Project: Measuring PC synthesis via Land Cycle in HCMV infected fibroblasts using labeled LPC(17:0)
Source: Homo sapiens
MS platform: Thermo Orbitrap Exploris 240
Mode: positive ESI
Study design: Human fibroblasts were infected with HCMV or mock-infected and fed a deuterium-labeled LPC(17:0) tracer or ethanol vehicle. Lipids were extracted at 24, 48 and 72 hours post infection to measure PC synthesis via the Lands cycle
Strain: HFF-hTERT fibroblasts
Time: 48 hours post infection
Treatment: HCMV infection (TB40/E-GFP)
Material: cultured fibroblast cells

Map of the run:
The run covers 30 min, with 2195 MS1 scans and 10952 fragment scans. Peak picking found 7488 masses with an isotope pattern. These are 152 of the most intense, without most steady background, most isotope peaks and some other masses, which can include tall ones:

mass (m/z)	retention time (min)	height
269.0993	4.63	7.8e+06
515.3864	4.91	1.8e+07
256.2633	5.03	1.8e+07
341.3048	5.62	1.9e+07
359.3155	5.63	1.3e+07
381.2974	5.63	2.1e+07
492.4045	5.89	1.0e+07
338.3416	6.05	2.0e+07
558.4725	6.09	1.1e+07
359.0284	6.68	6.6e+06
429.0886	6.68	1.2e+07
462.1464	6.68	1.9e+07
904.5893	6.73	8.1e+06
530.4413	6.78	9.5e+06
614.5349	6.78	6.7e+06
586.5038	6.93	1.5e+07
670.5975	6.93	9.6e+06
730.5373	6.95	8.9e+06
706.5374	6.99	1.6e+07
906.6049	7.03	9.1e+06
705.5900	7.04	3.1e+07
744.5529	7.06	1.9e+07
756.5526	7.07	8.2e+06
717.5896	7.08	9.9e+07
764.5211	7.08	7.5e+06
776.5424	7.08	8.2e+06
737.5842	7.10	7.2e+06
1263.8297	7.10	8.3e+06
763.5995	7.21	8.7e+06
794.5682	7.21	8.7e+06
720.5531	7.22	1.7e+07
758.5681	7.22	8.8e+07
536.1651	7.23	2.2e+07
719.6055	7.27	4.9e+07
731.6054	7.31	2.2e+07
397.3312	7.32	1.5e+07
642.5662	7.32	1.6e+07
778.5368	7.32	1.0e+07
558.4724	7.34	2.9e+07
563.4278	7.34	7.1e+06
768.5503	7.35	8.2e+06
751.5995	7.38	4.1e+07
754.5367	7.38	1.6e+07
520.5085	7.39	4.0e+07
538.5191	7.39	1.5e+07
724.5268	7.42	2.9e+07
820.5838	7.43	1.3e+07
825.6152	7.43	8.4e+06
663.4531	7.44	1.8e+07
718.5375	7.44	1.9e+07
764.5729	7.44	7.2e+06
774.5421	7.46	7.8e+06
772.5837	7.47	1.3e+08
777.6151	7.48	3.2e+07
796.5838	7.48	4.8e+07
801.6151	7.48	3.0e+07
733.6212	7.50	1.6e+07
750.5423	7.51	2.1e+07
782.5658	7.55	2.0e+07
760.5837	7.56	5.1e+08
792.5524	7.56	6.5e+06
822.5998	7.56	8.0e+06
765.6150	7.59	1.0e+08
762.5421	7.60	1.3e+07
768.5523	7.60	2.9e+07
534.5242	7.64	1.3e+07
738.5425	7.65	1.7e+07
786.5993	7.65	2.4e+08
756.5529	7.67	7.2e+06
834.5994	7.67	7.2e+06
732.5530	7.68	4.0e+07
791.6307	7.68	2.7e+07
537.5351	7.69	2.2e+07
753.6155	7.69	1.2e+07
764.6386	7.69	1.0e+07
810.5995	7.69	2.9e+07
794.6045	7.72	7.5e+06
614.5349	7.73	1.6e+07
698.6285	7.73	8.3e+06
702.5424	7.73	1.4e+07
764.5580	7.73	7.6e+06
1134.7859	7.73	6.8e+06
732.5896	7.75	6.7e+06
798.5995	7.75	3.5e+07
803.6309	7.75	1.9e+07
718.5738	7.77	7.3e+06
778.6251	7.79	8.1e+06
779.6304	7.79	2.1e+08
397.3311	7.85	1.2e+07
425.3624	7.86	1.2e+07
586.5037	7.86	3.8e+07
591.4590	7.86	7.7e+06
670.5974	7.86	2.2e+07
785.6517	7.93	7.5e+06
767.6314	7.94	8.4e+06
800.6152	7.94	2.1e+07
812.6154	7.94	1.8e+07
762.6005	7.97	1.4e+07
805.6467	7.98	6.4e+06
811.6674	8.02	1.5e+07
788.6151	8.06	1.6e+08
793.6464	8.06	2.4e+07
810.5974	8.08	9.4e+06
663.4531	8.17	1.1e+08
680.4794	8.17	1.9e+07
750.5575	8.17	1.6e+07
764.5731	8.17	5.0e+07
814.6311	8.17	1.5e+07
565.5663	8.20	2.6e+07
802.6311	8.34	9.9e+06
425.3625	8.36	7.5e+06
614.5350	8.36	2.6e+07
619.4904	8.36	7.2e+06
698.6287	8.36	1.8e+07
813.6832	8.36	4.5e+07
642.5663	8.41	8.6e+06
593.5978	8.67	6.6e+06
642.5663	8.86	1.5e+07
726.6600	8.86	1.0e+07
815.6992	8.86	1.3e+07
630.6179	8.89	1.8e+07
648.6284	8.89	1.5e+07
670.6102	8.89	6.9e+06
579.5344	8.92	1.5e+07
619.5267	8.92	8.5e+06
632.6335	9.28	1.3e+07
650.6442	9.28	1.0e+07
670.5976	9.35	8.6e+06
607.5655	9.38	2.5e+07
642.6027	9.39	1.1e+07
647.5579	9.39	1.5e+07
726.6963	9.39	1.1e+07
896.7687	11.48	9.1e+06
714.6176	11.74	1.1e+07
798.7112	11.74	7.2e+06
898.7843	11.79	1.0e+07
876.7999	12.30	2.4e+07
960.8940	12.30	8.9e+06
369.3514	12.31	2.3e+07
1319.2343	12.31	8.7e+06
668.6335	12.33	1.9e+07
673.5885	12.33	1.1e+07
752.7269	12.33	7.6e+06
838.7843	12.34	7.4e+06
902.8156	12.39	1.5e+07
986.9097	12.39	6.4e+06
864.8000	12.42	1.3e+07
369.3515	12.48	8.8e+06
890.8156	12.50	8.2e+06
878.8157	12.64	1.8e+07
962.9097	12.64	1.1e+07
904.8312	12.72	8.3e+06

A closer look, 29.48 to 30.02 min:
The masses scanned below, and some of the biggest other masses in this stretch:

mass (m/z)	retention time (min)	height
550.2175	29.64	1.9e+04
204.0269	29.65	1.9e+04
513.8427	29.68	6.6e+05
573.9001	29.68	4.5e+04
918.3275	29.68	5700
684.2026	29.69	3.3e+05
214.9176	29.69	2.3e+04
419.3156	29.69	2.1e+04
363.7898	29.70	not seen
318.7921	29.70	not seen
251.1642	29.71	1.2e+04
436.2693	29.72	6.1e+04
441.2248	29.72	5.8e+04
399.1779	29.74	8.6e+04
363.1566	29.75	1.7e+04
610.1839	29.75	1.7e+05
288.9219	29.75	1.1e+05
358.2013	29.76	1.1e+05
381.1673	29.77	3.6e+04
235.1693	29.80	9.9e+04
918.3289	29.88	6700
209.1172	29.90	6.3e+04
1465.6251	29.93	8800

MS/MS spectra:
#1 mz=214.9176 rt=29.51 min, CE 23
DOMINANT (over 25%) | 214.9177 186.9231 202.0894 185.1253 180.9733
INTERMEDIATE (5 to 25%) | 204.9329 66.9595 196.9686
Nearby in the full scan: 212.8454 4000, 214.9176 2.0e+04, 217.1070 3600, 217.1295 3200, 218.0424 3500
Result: Reads as inorganic or metal-containing ion. Estimated probability 0.65.

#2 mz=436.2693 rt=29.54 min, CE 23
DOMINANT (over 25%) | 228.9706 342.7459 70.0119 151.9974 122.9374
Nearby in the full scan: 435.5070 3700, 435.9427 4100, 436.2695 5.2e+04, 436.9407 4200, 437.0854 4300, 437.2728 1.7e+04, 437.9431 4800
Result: Best ion formula, uncertain: C24H38NO6+. This ion alone may not settle the call. Some main peaks are unassigned, so the spectrum may be mixed.

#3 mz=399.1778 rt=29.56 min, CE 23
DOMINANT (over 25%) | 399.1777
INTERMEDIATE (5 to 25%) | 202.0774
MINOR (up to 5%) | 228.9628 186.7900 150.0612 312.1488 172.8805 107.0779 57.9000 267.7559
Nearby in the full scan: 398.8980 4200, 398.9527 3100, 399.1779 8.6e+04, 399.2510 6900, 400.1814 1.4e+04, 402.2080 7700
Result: Formula candidates: C16H32O9P+, score 0.18. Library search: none.

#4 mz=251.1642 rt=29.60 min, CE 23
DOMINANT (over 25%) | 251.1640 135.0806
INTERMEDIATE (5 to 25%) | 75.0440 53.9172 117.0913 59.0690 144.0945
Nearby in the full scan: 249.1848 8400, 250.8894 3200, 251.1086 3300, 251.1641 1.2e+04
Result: The ion is C15H23O3+. Estimated probability 1.00.
Peak assignments: 75.0440 C3H7O2+; 117.0913 C6H13O2+; 135.0806 C9H11O+; 251.1640 C15H23O3+ precursor

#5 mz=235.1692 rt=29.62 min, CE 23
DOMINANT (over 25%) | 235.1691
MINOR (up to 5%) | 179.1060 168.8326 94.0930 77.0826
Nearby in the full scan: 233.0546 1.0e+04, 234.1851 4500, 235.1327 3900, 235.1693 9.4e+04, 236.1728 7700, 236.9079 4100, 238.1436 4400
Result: Best ion formula, uncertain: C15H23O2+.

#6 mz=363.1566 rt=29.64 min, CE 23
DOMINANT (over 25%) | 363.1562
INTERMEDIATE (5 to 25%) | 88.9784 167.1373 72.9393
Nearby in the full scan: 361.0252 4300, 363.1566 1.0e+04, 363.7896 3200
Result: Best ion formula, uncertain: C21H24NaO4+. This ion alone may not settle the call.

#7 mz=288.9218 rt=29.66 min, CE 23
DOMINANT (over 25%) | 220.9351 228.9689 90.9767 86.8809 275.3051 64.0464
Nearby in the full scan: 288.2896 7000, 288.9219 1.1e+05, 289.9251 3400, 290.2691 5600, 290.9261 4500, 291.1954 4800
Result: Reads as inorganic or metal-containing ion. Estimated probability 0.65.

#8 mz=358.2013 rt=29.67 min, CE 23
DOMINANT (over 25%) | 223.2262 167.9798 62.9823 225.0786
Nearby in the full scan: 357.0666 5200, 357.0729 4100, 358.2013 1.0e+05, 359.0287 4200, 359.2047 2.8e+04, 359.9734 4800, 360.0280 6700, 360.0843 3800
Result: Best ion formula, uncertain: C21H28NO4+. Some main peaks are unassigned, so the spectrum may be mixed.

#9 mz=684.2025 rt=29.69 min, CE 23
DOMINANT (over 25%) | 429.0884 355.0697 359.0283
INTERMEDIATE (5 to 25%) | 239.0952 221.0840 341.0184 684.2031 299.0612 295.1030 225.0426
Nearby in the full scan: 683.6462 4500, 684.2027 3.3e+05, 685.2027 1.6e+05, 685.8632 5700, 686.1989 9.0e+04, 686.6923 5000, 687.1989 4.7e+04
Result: Reads as siloxane background ion. Estimated probability 0.95.

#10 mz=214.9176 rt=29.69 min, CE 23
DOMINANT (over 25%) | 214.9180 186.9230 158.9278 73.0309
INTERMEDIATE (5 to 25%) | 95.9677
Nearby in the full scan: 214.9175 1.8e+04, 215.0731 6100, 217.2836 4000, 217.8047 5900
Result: Reads as inorganic or metal-containing ion. This scan alone may not settle the call. Estimated probability 0.78.

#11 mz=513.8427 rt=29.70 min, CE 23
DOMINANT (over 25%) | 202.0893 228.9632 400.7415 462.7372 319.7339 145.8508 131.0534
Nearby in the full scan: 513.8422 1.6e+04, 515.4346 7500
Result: Reads as inorganic or metal-containing ion. Estimated probability 0.65.

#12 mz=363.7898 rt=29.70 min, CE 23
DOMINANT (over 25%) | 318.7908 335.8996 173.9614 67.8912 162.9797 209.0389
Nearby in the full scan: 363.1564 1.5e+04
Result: Reads as inorganic or metal-containing ion. Estimated probability 0.65.

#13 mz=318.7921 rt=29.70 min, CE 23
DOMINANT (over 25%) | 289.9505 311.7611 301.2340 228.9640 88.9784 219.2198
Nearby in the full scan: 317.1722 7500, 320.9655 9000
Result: Reads as inorganic or metal-containing ion. Estimated probability 0.65.

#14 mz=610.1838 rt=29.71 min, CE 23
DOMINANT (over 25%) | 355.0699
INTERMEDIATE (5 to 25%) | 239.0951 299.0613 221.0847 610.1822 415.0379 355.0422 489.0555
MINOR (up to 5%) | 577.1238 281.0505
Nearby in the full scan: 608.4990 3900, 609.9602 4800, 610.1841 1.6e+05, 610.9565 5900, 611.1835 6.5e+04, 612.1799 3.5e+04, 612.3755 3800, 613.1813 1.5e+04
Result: Reads as siloxane background ion. Estimated probability 0.95.

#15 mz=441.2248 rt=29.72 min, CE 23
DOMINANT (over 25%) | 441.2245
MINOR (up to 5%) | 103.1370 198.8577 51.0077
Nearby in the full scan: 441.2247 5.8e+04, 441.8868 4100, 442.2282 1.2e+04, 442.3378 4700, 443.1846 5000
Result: Best ion formula, uncertain: C24H34NaO6+. This ion alone may not settle the call.

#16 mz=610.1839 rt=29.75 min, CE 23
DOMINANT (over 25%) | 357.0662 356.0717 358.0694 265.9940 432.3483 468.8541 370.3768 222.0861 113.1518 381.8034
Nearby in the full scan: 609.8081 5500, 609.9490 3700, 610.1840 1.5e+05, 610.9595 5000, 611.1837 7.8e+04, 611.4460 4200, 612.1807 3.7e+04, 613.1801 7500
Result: Reads as siloxane background ion. This scan alone may not settle the call. Estimated probability 0.93.

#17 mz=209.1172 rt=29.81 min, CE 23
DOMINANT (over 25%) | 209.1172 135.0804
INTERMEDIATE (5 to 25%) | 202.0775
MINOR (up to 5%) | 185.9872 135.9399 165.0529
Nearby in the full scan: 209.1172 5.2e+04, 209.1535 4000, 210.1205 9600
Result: The ion is C12H17O3+. Estimated probability 0.95.
Peak assignments: 135.0804 C9H11O+ (C3H6O2 lost); 209.1172 C12H17O3+ precursor

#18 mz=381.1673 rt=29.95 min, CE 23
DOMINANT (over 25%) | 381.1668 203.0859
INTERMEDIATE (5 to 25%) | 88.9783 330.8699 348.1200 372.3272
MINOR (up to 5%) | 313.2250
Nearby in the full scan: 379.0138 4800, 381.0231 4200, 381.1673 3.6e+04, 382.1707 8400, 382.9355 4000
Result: Formula candidates: C16H30O8P+, score 0.23. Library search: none.

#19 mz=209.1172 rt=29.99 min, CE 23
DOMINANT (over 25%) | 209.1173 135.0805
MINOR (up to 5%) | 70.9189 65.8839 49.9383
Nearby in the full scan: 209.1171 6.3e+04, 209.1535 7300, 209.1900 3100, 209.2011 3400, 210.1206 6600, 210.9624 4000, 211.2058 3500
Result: The ion is C12H17O3+. Estimated probability 0.99.
Peak assignments: 135.0805 C9H11O+ (C3H6O2 lost); 209.1173 C12H17O3+ precursor

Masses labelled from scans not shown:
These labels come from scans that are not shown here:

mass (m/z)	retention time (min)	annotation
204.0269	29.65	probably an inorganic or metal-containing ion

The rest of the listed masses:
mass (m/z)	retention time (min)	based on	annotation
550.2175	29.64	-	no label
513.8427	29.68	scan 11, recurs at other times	probably an inorganic or metal-containing ion (perhaps background, or a peak's tail)
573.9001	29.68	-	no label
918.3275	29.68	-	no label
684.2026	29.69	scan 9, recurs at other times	probably a siloxane background ion (perhaps background, or a peak's tail)
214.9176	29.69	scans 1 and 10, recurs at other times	probably an inorganic or metal-containing ion (perhaps background, or a peak's tail)
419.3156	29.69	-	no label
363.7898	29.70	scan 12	probably an inorganic or metal-containing ion (not in the survey scan, so doubtful)
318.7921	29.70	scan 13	probably an inorganic or metal-containing ion (not in the survey scan, so doubtful)
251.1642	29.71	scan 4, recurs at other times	C15H23O3+ (perhaps background, or a peak's tail)
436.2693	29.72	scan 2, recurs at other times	tentatively C24H38NO6+ (the spectrum may be mixed) (perhaps background, or a peak's tail)
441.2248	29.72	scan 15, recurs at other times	tentatively C24H34NaO6+ (perhaps background, or a peak's tail)
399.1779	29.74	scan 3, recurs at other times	no label (perhaps background, or a peak's tail)
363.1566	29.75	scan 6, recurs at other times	tentatively C21H24NaO4+ (perhaps background, or a peak's tail)
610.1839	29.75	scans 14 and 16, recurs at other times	probably a siloxane background ion (perhaps background, or a peak's tail)
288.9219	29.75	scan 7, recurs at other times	probably an inorganic or metal-containing ion (perhaps background, or a peak's tail)
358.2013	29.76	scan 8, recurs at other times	tentatively C21H28NO4+ (the spectrum may be mixed) (perhaps background, or a peak's tail)
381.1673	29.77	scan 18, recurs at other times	no label (perhaps background, or a peak's tail)
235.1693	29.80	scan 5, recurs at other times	tentatively C15H23O2+ (perhaps background, or a peak's tail)
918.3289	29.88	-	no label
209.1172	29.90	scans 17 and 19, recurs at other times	C12H17O3+ (perhaps background, or a peak's tail)
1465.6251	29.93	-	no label